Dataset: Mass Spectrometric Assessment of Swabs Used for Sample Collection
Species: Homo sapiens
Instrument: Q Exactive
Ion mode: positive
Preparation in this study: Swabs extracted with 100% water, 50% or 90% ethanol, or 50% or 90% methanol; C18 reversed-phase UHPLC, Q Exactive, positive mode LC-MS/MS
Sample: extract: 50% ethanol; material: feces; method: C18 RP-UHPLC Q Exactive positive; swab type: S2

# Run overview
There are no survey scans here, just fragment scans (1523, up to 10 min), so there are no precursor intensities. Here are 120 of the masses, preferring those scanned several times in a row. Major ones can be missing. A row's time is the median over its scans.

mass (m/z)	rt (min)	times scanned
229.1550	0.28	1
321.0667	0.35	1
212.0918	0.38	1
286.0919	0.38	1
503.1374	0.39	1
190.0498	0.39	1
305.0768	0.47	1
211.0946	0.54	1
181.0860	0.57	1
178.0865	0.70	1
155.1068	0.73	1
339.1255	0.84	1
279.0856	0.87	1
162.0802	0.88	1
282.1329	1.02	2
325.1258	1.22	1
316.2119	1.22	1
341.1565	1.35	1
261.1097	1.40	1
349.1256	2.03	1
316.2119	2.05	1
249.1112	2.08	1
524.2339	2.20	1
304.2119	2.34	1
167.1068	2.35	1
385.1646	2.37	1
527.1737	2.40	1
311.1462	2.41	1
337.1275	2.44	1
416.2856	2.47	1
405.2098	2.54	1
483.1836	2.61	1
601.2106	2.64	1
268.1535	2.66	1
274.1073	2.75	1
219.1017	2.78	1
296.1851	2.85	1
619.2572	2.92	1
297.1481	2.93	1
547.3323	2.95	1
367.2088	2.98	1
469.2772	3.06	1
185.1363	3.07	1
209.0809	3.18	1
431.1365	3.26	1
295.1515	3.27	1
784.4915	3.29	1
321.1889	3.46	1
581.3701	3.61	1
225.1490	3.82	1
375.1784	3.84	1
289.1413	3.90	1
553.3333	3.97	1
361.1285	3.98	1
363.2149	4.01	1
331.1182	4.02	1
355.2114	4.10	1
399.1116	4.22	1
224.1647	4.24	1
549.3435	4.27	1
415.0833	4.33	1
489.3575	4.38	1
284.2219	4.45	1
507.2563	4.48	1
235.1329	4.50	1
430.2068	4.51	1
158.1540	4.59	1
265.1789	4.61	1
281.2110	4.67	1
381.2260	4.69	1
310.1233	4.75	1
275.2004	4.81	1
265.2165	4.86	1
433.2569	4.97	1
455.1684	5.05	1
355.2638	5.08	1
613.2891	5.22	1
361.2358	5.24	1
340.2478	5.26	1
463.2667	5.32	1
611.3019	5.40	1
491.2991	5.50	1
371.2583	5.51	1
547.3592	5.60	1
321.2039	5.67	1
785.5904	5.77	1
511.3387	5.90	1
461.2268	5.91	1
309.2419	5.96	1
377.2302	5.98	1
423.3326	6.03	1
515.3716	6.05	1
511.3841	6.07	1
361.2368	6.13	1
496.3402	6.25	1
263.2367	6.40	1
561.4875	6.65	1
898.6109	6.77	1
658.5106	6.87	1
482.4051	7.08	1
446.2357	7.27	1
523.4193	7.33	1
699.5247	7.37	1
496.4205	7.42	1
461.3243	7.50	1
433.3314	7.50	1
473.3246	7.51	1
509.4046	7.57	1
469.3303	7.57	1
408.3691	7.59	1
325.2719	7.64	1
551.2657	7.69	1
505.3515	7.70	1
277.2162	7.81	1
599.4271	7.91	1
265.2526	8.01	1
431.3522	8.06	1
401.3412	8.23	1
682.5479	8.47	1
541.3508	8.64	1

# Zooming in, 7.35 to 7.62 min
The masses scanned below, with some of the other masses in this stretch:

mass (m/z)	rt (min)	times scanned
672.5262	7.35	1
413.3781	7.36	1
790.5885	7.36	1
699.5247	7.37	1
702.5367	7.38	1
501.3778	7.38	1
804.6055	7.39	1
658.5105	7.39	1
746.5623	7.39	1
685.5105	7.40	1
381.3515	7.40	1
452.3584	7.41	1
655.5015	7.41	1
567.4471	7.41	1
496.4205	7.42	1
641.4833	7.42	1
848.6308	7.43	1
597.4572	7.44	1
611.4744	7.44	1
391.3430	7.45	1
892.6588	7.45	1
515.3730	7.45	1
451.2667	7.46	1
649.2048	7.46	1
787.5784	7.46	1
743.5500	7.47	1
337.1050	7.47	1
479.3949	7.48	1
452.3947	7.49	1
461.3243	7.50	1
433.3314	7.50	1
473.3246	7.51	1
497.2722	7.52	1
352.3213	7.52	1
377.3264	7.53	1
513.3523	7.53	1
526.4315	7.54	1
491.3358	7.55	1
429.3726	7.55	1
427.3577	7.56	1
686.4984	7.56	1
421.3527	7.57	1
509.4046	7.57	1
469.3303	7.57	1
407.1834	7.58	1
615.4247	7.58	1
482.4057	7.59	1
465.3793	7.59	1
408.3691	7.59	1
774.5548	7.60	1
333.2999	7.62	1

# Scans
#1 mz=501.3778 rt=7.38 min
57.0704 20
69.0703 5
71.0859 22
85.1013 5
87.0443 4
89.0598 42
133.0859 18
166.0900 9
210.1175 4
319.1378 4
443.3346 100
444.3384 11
Best ion formula, uncertain: C26H54NaO7+. This ion alone may not settle the call.
Peak formulas, by exact mass:
- m/z 443.3346 C23H48NaO6+ (loss of C3H6O)
- m/z 85.1013 C6H13+
- m/z 71.0859 C5H11+
- m/z 69.0703 C5H9+
- m/z 57.0704 C4H9+

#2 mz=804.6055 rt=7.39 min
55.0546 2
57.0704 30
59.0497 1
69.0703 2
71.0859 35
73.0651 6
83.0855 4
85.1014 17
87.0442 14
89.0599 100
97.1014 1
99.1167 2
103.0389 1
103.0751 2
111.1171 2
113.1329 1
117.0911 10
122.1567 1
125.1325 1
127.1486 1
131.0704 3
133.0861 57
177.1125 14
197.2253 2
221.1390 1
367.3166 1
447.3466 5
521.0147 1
Tentatively CCCCCCCCCCCCCCOCCOCCOCCOCCOCCOCCOCCOCCOCCOCCOCCOCCOCCO or a related isomer (C40H82O14, [M+NH4]+). Likely class: Organooxygen compounds.
Peak formulas, by exact mass:
- m/z 177.1125 C8H17O4+
- m/z 133.0861 C6H13O3+
- m/z 117.0911 C6H13O2+
- m/z 89.0599 C4H9O2+
- m/z 87.0442 C4H7O2+
- m/z 85.1014 C6H13+
- m/z 83.0855 C6H11+
- m/z 73.0651 C4H9O+
- m/z 71.0859 C5H11+
- m/z 57.0704 C4H9+

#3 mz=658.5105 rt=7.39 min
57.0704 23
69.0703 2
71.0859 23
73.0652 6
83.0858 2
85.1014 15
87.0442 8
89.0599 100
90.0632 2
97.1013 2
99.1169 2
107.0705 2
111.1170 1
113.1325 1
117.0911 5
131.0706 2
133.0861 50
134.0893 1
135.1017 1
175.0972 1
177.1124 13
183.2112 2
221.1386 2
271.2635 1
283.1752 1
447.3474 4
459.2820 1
Tentatively C13-Alcohol-10-ethoxylate, CCCCCCCCCCCCCOCCOCCOCCOCCOCCOCCOCCOCCOCCOCCO or a related isomer (C33H68O11, [M+NH4]+).
Peak formulas, by exact mass:
- m/z 177.1124 C8H17O4+
- m/z 133.0861 C6H13O3+
- m/z 117.0911 C6H13O2+
- m/z 89.0599 C4H9O2+
- m/z 87.0442 C4H7O2+
- m/z 85.1014 C6H13+
- m/z 73.0652 C4H9O+
- m/z 71.0859 C5H11+
- m/z 57.0704 C4H9+
Structure candidates for C33H68O11 [M+NH4]+, most likely first:
- 38% C13-Alcohol-10-ethoxylate, CCCCCCCCCCCCCOCCOCCOCCOCCOCCOCCOCCOCCOCCOCCO
- 4% CC(C)CCCCCCCCCCOCCOCCOCCOCCOCCOCCOCCOCCOCCOCCO
- 58% other

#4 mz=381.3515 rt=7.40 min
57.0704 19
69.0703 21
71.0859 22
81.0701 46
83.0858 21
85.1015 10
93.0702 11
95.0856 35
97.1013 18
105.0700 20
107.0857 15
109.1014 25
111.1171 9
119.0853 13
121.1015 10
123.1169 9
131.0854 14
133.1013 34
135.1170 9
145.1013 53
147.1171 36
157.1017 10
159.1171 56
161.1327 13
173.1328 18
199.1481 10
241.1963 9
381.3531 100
C28H45+; most likely C28H48O2 as [M+H-2H2O]+. No structure assigned. Likely class: Steroids and steroid derivatives.
Peak formulas, by exact mass:
- m/z 381.3531 precursor
- m/z 241.1963 C18H25+
- m/z 199.1481 C15H19+
- m/z 173.1328 C13H17+
- m/z 161.1327 C12H17+
- m/z 159.1171 C12H15+
- m/z 157.1017 C12H13+
- m/z 147.1171 C11H15+
- m/z 145.1013 C11H13+
- m/z 135.1170 C10H15+
- m/z 133.1013 C10H13+
- m/z 131.0854 C10H11+
- m/z 123.1169 C9H15+
- m/z 121.1015 C9H13+
- m/z 119.0853 C9H11+
- m/z 111.1171 C8H15+
- m/z 109.1014 C8H13+
- m/z 107.0857 C8H11+
- m/z 105.0700 C8H9+
- m/z 97.1013 C7H13+
- m/z 95.0856 C7H11+
- m/z 93.0702 C7H9+
- m/z 85.1015 C6H13+
- m/z 83.0858 C6H11+
- m/z 81.0701 C6H9+
- m/z 71.0859 C5H11+
- m/z 69.0703 C5H9+
- m/z 57.0704 C4H9+

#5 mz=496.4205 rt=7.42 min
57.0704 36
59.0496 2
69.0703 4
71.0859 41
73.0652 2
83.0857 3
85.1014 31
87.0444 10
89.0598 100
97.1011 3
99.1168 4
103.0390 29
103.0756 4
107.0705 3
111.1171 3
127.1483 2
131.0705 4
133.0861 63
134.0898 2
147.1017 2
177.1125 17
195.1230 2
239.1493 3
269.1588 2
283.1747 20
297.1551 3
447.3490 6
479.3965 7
C26H58NO7+; most likely C26H54O7 as [M+NH4]+. No structure assigned. Likely class: Organooxygen compounds.
Peak formulas, by exact mass:
- m/z 479.3965 C26H55O7+ (loss of NH3)
- m/z 283.1747 C12H27O7+
- m/z 131.0705 C6H11O3+
- m/z 103.0756 C5H11O2+
- m/z 103.0390 C4H7O3+
- m/z 99.1168 C7H15+
- m/z 87.0444 C4H7O2+
- m/z 85.1014 C6H13+
- m/z 71.0859 C5H11+
- m/z 69.0703 C5H9+
- m/z 57.0704 C4H9+
Structure candidates for C26H54O7 [M+NH4]+, most likely first:
- 48% 3,6,9,12,15,18-Hexaoxadotriacontan-1-ol, CCCCCCCCCCCCCCOCCOCCOCCOCCOCCOCCO
- 52% other

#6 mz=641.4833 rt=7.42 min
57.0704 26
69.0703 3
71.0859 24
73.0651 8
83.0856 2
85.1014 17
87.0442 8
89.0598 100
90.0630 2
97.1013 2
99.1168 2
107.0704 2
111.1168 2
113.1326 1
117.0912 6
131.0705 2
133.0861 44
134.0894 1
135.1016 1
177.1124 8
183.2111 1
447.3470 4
Comes out with scan 3, and together they fit one molecule, C33H68O11, as [M+NH4]+ there and [M+H]+ here. That would make the ion C33H69O11+.
Peak formulas, by exact mass:
- m/z 177.1124 C8H17O4+
- m/z 133.0861 C6H13O3+
- m/z 117.0912 C6H13O2+
- m/z 89.0598 C4H9O2+
- m/z 87.0442 C4H7O2+
- m/z 85.1014 C6H13+
- m/z 73.0651 C4H9O+
- m/z 71.0859 C5H11+
- m/z 57.0704 C4H9+

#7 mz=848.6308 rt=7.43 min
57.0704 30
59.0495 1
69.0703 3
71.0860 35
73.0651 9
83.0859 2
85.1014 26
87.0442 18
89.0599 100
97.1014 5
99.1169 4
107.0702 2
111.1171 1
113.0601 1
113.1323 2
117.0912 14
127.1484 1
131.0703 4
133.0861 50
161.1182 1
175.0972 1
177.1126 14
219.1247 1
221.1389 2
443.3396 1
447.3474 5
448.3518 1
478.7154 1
C42H90NO15+; most likely C42H86O15 as [M+NH4]+. No structure assigned. Likely class: Organooxygen compounds.
Peak formulas, by exact mass:
- m/z 447.3474 C28H47O4+
- m/z 177.1126 C8H17O4+
- m/z 133.0861 C6H13O3+
- m/z 117.0912 C6H13O2+
- m/z 97.1014 C7H13+
- m/z 89.0599 C4H9O2+
- m/z 87.0442 C4H7O2+
- m/z 85.1014 C6H13+
- m/z 73.0651 C4H9O+
- m/z 71.0860 C5H11+
- m/z 57.0704 C4H9+

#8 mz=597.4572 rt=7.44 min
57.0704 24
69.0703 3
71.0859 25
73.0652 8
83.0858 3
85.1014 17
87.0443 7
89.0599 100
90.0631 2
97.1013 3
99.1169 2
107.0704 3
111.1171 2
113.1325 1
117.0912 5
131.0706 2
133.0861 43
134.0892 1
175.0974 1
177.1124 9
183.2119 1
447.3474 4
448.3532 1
C31H65O10+; most likely C31H64O10 as [M+H]+. No structure assigned. Likely class: Organooxygen compounds.
Peak formulas, by exact mass:
- m/z 177.1124 C8H17O4+
- m/z 133.0861 C6H13O3+
- m/z 117.0912 C6H13O2+
- m/z 89.0599 C4H9O2+
- m/z 87.0443 C4H7O2+
- m/z 85.1014 C6H13+
- m/z 73.0652 C4H9O+
- m/z 71.0859 C5H11+
- m/z 57.0704 C4H9+
Structure candidates for C31H64O10 [M+H]+, most likely first:
- 29% CCCCCCCCCCCCCOCCOCCOCCOCCOCCOCCOCCOCCOCCO
- 6% CC(C)CCCCCCCCCCOCCOCCOCCOCCOCCOCCOCCOCCOCCO
- 3% CCCCCCCCCCC(C)COCCOCCOCCOCCOCCOCCOCCOCCOCCO
- 62% other

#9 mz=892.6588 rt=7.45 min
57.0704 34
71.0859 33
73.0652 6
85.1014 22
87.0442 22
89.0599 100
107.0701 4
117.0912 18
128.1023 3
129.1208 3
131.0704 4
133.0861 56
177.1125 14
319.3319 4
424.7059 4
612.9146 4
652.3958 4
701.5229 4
C44H94NO16+; most likely C44H90O16 as [M+NH4]+. No structure assigned.
Peak formulas, by exact mass:
- m/z 177.1125 C8H17O4+
- m/z 133.0861 C6H13O3+
- m/z 131.0704 C6H11O3+
- m/z 117.0912 C6H13O2+
- m/z 107.0701 C4H11O3+
- m/z 89.0599 C4H9O2+
- m/z 87.0442 C4H7O2+
- m/z 85.1014 C6H13+
- m/z 73.0652 C4H9O+
- m/z 71.0859 C5H11+
- m/z 57.0704 C4H9+

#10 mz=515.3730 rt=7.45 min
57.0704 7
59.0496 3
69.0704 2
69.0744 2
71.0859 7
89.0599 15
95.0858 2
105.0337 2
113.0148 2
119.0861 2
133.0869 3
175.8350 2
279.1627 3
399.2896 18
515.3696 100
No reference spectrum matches. No formula scored well. Fragments with one fitting formula: 119.0861 C9H11+, 95.0858 C7H11+, 89.0599 C4H9O2+, 71.0859 C5H11+, 69.0704 C5H9+, 59.0496 C3H7O+, 57.0704 C4H9+. Often a marker: 89.0599 (polyethylene glycol unit); isomers are possible.

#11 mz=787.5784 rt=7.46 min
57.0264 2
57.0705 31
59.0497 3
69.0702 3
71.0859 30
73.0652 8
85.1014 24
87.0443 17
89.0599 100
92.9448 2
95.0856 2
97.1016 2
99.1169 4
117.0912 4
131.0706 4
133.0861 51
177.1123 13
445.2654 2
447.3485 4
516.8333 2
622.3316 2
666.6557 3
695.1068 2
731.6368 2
Appears at about the same time as scan 2, and together they fit one molecule, C40H82O14, as [M+NH4]+ there and [M+H]+ here. Tentatively CCCCCCCCCCCCCCOCCOCCOCCOCCOCCOCCOCCOCCOCCOCCOCCOCCOCCO or a related isomer (C40H82O14, [M+H]+). Likely class: Organooxygen compounds.
Peak formulas, by exact mass:
- m/z 177.1123 C8H17O4+
- m/z 133.0861 C6H13O3+
- m/z 117.0912 C6H13O2+
- m/z 99.1169 C7H15+
- m/z 89.0599 C4H9O2+
- m/z 87.0443 C4H7O2+
- m/z 85.1014 C6H13+
- m/z 73.0652 C4H9O+
- m/z 71.0859 C5H11+
- m/z 57.0705 C4H9+
Structure candidates for C40H82O14 [M+H]+, most likely first:
- 41% CCCCCCCCCCCCCCOCCOCCOCCOCCOCCOCCOCCOCCOCCOCCOCCOCCOCCO
- 59% other

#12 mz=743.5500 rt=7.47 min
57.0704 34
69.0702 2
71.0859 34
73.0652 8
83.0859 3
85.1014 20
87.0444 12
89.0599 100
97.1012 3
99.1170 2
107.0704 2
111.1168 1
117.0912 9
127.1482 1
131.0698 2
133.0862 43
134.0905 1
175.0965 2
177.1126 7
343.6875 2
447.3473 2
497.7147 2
Composition C38H79O13+; not identified further. Likely class: Organooxygen compounds.
Peak formulas, by exact mass:
- m/z 177.1126 C8H17O4+
- m/z 133.0862 C6H13O3+
- m/z 117.0912 C6H13O2+
- m/z 89.0599 C4H9O2+
- m/z 87.0444 C4H7O2+
- m/z 85.1014 C6H13+
- m/z 73.0652 C4H9O+
- m/z 71.0859 C5H11+
- m/z 57.0704 C4H9+

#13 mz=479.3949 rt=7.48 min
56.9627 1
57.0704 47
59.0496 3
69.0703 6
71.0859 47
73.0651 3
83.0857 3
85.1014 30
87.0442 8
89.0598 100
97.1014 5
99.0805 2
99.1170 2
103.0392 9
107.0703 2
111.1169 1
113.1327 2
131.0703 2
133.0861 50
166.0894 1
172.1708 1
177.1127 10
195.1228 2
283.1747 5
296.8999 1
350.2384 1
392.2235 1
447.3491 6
Comes out with scan 5, and together they fit one molecule, C26H54O7, as [M+NH4]+ there and [M+H]+ here. Tentatively 3,6,9,12,15,18-Hexaoxadotriacontan-1-ol, CCCCCCCCCCCCCCOCCOCCOCCOCCOCCOCCO or a related isomer (C26H54O7, [M+H]+).
Peak formulas, by exact mass:
- m/z 283.1747 C12H27O7+
- m/z 103.0392 C4H7O3+
- m/z 97.1014 C7H13+
- m/z 87.0442 C4H7O2+
- m/z 85.1014 C6H13+
- m/z 71.0859 C5H11+
- m/z 69.0703 C5H9+
- m/z 57.0704 C4H9+

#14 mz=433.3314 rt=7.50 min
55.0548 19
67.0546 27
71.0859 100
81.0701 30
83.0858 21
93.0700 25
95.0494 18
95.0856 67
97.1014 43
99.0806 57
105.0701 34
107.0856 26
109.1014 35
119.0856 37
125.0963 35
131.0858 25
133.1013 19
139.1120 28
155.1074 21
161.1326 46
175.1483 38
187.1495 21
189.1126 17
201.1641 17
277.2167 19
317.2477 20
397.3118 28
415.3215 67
Composition C27H45O4+; not identified further.
Peak formulas, by exact mass:
- m/z 415.3215 C27H43O3+ (loss of H2O)
- m/z 397.3118 C27H41O2+ (loss of 2 H2O)
- m/z 317.2477 C21H33O2+
- m/z 277.2167 C18H29O2+
- m/z 201.1641 C15H21+
- m/z 189.1126 C9H17O4+
- m/z 175.1483 C13H19+
- m/z 161.1326 C12H17+
- m/z 155.1074 C9H15O2+
- m/z 139.1120 C9H15O+
- m/z 133.1013 C10H13+
- m/z 131.0858 C10H11+
- m/z 125.0963 C8H13O+
- m/z 119.0856 C9H11+
- m/z 109.1014 C8H13+
- m/z 107.0856 C8H11+
- m/z 105.0701 C8H9+
- m/z 99.0806 C6H11O+
- m/z 97.1014 C7H13+
- m/z 95.0856 C7H11+
- m/z 95.0494 C6H7O+
- m/z 93.0700 C7H9+
- m/z 83.0858 C6H11+
- m/z 81.0701 C6H9+
- m/z 71.0859 C5H11+
- m/z 67.0546 C5H7+
- m/z 55.0548 C4H7+

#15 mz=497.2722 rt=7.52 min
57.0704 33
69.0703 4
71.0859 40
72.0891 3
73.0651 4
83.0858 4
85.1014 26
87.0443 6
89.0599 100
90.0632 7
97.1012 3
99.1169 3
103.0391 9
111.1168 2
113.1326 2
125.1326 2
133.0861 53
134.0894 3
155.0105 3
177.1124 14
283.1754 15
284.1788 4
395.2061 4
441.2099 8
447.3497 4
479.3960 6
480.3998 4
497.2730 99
C24H42NaO9+; most likely C24H42O9 as [M+Na]+. No structure assigned.
Peak formulas, by exact mass:
- m/z 497.2730 precursor
- m/z 441.2099 C20H34NaO9+ (loss of C4H8)
- m/z 283.1754 C12H27O7+
- m/z 177.1124 C8H17O4+
- m/z 133.0861 C6H13O3+
- m/z 103.0391 C4H7O3+
- m/z 89.0599 C4H9O2+
- m/z 87.0443 C4H7O2+
- m/z 85.1014 C6H13+
- m/z 83.0858 C6H11+
- m/z 71.0859 C5H11+
- m/z 69.0703 C5H9+
- m/z 57.0704 C4H9+

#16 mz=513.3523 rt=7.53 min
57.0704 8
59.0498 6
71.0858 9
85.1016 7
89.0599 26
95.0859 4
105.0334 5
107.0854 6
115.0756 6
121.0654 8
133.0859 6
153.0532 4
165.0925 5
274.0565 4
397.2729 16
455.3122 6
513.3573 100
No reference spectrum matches. No formula scored well. Fragments with one fitting formula: 133.0859 C6H13O3+, 121.0654 C8H9O+, 115.0756 C6H11O2+, 107.0854 C8H11+, 95.0859 C7H11+, 89.0599 C4H9O2+, 85.1016 C6H13+, 71.0858 C5H11+, 59.0498 C3H7O+, 57.0704 C4H9+. Often a marker: 133.0859 (polyethylene glycol unit), 89.0599 (polyethylene glycol unit); isomers are possible.

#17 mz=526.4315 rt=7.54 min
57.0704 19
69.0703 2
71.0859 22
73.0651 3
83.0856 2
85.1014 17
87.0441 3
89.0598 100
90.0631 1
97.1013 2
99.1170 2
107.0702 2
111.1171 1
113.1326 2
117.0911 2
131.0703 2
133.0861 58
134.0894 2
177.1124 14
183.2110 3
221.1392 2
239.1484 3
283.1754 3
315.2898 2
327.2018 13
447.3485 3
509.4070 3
Tentatively CCCCCCCCCCCCCOCCOCCOCCOCCOCCOCCOCCO or a related isomer (C27H56O8, [M+NH4]+). Likely class: Organooxygen compounds.
Peak formulas, by exact mass:
- m/z 327.2018 C14H31O8+
- m/z 85.1014 C6H13+
- m/z 71.0859 C5H11+
- m/z 57.0704 C4H9+

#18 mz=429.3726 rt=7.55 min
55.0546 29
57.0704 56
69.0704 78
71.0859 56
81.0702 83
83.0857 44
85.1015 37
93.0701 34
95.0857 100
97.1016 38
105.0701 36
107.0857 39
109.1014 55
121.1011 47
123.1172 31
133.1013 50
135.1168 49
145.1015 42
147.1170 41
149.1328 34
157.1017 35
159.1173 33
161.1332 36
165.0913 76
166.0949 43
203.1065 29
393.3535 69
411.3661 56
C29H49O2+; most likely C29H48O2 as [M+H]+. No structure assigned. Likely class: Steroids and steroid derivatives.
Peak formulas, by exact mass:
- m/z 393.3535 C29H45+ (loss of 2 H2O)
- m/z 203.1065 C13H15O2+
- m/z 165.0913 C10H13O2+
- m/z 161.1332 C12H17+
- m/z 159.1173 C12H15+
- m/z 157.1017 C12H13+
- m/z 149.1328 C11H17+
- m/z 147.1170 C11H15+
- m/z 145.1015 C11H13+
- m/z 135.1168 C10H15+
- m/z 133.1013 C10H13+
- m/z 123.1172 C9H15+
- m/z 121.1011 C9H13+
- m/z 109.1014 C8H13+
- m/z 107.0857 C8H11+
- m/z 105.0701 C8H9+
- m/z 97.1016 C7H13+
- m/z 95.0857 C7H11+
- m/z 93.0701 C7H9+
- m/z 85.1015 C6H13+
- m/z 83.0857 C6H11+
- m/z 81.0702 C6H9+
- m/z 71.0859 C5H11+
- m/z 69.0704 C5H9+
- m/z 57.0704 C4H9+
- m/z 55.0546 C4H7+
Structure candidates for C29H48O2 [M+H]+, most likely first:
- 46% CCC(CCC(C)C1CCC2C3C(=O)C=C4CC(O)CCC4(C)C3CCC12C)C(C)C
- 8% Stigmastane-3,6-dione, CCC(CCC(C)C1CCC2C3CC(=O)C4CC(=O)CCC4(C)C3CCC12C)C(C)C
- 4% CCC(CCC(C)C1CCC2C3C(C=O)=C4CC(O)CCC4(C)C3CCC12C)C(C)C
- 3% CCC(CCC(C)C1CCC2C3C(=O)C(=O)C4CCCCC4(C)C3CCC12C)C(C)C
- 39% other

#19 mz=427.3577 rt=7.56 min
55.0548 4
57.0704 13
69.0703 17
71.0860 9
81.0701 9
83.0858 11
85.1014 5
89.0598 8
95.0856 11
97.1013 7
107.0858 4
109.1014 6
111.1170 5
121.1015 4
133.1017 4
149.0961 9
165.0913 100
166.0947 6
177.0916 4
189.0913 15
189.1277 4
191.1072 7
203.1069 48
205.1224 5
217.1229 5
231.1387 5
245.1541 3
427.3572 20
Composition C29H47O2+; not identified further. Likely class: Prenol lipids.
Peak formulas, by exact mass:
- m/z 427.3572 precursor
- m/z 231.1387 C15H19O2+
- m/z 217.1229 C14H17O2+
- m/z 205.1224 C13H17O2+
- m/z 203.1069 C13H15O2+
- m/z 191.1072 C12H15O2+
- m/z 189.0913 C12H13O2+
- m/z 165.0913 C10H13O2+
- m/z 149.0961 C10H13O+
- m/z 111.1170 C8H15+
- m/z 109.1014 C8H13+
- m/z 97.1013 C7H13+
- m/z 95.0856 C7H11+
- m/z 85.1014 C6H13+
- m/z 83.0858 C6H11+
- m/z 81.0701 C6H9+
- m/z 71.0860 C5H11+
- m/z 69.0703 C5H9+
- m/z 57.0704 C4H9+
- m/z 55.0548 C4H7+

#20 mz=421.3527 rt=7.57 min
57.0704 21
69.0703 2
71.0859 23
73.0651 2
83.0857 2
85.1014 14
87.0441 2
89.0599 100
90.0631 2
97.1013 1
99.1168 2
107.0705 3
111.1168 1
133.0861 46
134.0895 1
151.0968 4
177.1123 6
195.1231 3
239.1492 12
C23H49O6+; most likely C23H48O6 as [M+H]+. No structure assigned. Likely class: Organooxygen compounds.
Peak formulas, by exact mass:
- m/z 239.1492 C10H23O6+
- m/z 85.1014 C6H13+
- m/z 71.0859 C5H11+
- m/z 57.0704 C4H9+
Structure candidates for C23H48O6 [M+H]+, most likely first:
- 48% 2-[2-[2-[2-(2-tridecoxyethoxy)ethoxy]ethoxy]ethoxy]ethanol, CCCCCCCCCCCCCOCCOCCOCCOCCOCCO
- 52% other

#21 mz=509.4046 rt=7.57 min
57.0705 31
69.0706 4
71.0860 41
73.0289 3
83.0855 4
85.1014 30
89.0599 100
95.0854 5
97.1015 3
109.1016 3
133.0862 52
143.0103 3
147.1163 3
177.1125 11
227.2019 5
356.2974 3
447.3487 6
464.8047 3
Elutes with scan 17, and the two masses fit one molecule, C27H56O8, as [M+NH4]+ there and [M+H]+ here. So this ion is probably C27H57O8+.
Peak formulas, by exact mass:
- m/z 227.2019 C14H27O2+
- m/z 95.0854 C7H11+
- m/z 85.1014 C6H13+
- m/z 83.0855 C6H11+
- m/z 71.0860 C5H11+
- m/z 57.0705 C4H9+

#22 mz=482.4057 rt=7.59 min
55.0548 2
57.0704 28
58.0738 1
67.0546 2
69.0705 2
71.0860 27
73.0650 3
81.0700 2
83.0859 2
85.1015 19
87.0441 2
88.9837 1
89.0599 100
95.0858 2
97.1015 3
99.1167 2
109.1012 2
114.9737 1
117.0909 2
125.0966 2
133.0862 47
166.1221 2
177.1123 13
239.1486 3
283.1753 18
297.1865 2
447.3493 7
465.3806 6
C25H56NO7+; most likely C25H52O7 as [M+NH4]+. No structure assigned. Likely class: Organooxygen compounds.
Peak formulas, by exact mass:
- m/z 465.3806 C25H53O7+ (loss of NH3)
- m/z 283.1753 C12H27O7+
- m/z 85.1015 C6H13+
- m/z 71.0860 C5H11+
- m/z 57.0704 C4H9+

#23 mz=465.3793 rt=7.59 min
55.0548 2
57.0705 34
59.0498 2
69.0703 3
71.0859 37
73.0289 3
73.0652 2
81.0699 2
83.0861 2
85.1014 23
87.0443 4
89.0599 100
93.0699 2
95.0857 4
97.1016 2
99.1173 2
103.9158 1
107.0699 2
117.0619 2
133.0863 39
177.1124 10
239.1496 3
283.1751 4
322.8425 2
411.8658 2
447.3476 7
Elutes with scan 22, and together they fit one molecule, C25H52O7, as [M+NH4]+ there and [M+H]+ here. The ion is then C25H53O7+.
Peak formulas, by exact mass:
- m/z 85.1014 C6H13+
- m/z 71.0859 C5H11+
- m/z 57.0705 C4H9+

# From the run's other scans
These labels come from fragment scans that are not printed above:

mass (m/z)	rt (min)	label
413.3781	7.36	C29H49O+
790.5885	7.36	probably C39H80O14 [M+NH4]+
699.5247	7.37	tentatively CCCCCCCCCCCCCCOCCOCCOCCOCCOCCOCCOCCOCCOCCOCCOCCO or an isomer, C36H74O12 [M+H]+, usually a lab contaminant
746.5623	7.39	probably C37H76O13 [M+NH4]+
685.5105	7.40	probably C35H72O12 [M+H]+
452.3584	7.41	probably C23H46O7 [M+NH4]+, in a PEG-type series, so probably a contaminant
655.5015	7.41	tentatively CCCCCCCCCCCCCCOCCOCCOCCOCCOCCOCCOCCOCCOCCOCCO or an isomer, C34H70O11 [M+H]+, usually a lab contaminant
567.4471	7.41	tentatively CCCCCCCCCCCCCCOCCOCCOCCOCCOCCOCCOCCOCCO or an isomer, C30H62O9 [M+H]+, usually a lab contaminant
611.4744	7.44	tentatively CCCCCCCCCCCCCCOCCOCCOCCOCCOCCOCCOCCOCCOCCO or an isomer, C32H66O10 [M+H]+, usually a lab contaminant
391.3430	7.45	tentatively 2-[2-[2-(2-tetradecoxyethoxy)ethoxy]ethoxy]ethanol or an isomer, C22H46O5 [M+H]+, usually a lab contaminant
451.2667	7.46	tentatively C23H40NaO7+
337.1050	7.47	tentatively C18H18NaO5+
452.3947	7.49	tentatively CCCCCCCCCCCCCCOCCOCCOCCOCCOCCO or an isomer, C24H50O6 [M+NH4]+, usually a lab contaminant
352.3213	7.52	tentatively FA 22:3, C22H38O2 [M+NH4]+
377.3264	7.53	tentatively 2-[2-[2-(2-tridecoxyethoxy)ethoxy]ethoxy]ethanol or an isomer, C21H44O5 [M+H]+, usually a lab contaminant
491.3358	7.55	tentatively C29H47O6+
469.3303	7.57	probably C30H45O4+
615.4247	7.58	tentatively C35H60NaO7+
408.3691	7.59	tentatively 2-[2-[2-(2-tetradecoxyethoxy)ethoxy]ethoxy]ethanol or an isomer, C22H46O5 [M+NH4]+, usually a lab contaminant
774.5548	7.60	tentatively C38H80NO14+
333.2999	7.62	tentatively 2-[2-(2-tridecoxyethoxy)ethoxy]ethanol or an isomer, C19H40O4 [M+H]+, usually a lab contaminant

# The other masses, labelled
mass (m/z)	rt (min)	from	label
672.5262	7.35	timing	probably [M+NH4]+ of the molecule that gives 655.5015 (C34H70O11), usually a lab contaminant
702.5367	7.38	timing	probably [M+NH4]+ of the molecule that gives 685.5105 (C35H72O12)
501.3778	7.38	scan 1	tentatively C26H54NaO7+
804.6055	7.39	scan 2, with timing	probably [M+NH4]+ of the molecule that gives 787.5784 (C40H82O14), usually a lab contaminant
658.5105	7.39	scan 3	tentatively C13-Alcohol-10-ethoxylate or an isomer, C33H68O11 [M+NH4]+, usually a lab contaminant
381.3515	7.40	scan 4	probably C28H48O2 [M+H-2H2O]+
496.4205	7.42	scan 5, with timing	probably [M+NH4]+ of the molecule that gives 479.3949 (tentatively 3,6,9,12,15,18-Hexaoxadotriacontan-1-ol or an isomer), usually a lab contaminant
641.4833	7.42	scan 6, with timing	probably [M+H]+ of the molecule that gives 658.5105 (tentatively C13-Alcohol-10-ethoxylate or an isomer), usually a lab contaminant
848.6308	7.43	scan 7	probably C42H86O15 [M+NH4]+
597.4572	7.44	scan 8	probably C31H64O10 [M+H]+
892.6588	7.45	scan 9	probably C44H90O16 [M+NH4]+
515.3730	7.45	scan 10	no label
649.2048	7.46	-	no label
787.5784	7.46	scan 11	tentatively CCCCCCCCCCCCCCOCCOCCOCCOCCOCCOCCOCCOCCOCCOCCOCCOCCOCCO or an isomer, C40H82O14 [M+H]+, usually a lab contaminant
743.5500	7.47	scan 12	C38H79O13+
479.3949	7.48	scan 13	tentatively 3,6,9,12,15,18-Hexaoxadotriacontan-1-ol or an isomer, C26H54O7 [M+H]+, usually a lab contaminant
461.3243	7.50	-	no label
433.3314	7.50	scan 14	C27H45O4+
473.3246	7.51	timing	probably [M+K]+ of the molecule that gives 452.3947 (tentatively CCCCCCCCCCCCCCOCCOCCOCCOCCOCCO or an isomer), usually a lab contaminant
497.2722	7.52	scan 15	probably C24H42O9 [M+Na]+
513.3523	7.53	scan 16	no label
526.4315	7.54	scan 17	tentatively CCCCCCCCCCCCCOCCOCCOCCOCCOCCOCCOCCO or an isomer, C27H56O8 [M+NH4]+, usually a lab contaminant
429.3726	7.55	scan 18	probably C29H48O2 [M+H]+
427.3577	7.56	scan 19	C29H47O2+
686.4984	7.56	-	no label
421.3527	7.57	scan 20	probably C23H48O6 [M+H]+, in a PEG-type series, so probably a contaminant
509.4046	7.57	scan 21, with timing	probably [M+H]+ of the molecule that gives 526.4315 (tentatively CCCCCCCCCCCCCOCCOCCOCCOCCOCCOCCOCCO or an isomer), usually a lab contaminant
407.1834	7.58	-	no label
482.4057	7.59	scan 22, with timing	probably [M+NH4]+ of the molecule that gives 465.3793 (C25H52O7), in a PEG-type series, so probably a contaminant
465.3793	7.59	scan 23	probably C25H52O7 [M+H]+, in a PEG-type series, so probably a contaminant

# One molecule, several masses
- At 7.39 min, 2 masses probably come from one molecule, tentatively C13-Alcohol-10-ethoxylate or an isomer (C33H68O11), usually a lab contaminant: 658.5105 [M+NH4]+ and 641.4833 [M+H]+.
- At 7.40 min, 2 masses probably come from one molecule, C35H72O12: 685.5105 [M+H]+ and 702.5367 [M+NH4]+.
- At 7.41 min, 2 masses probably come from one molecule, tentatively CCCCCCCCCCCCCCOCCOCCOCCOCCOCCOCCOCCOCCOCCOCCO or an isomer (C34H70O11), usually a lab contaminant: 655.5015 [M+H]+ and 672.5262 [M+NH4]+.
- At 7.46 min, 2 masses probably come from one molecule, tentatively CCCCCCCCCCCCCCOCCOCCOCCOCCOCCOCCOCCOCCOCCOCCOCCOCCOCCO or an isomer (C40H82O14), usually a lab contaminant: 787.5784 [M+H]+ and 804.6055 [M+NH4]+.
- At 7.48 min, 2 masses probably come from one molecule, tentatively 3,6,9,12,15,18-Hexaoxadotriacontan-1-ol or an isomer (C26H54O7), usually a lab contaminant: 479.3949 [M+H]+ and 496.4205 [M+NH4]+.
- At 7.49 min, 2 masses probably come from one molecule, tentatively CCCCCCCCCCCCCCOCCOCCOCCOCCOCCO or an isomer (C24H50O6), usually a lab contaminant: 452.3947 [M+NH4]+ and 473.3246 [M+K]+.
- At 7.54 min, 2 masses probably come from one molecule, tentatively CCCCCCCCCCCCCOCCOCCOCCOCCOCCOCCOCCO or an isomer (C27H56O8), usually a lab contaminant: 526.4315 [M+NH4]+ and 509.4046 [M+H]+.
- At 7.59 min, 2 masses probably come from one molecule, C25H52O7, in a PEG-type series, so probably a contaminant: 465.3793 [M+H]+ and 482.4057 [M+NH4]+.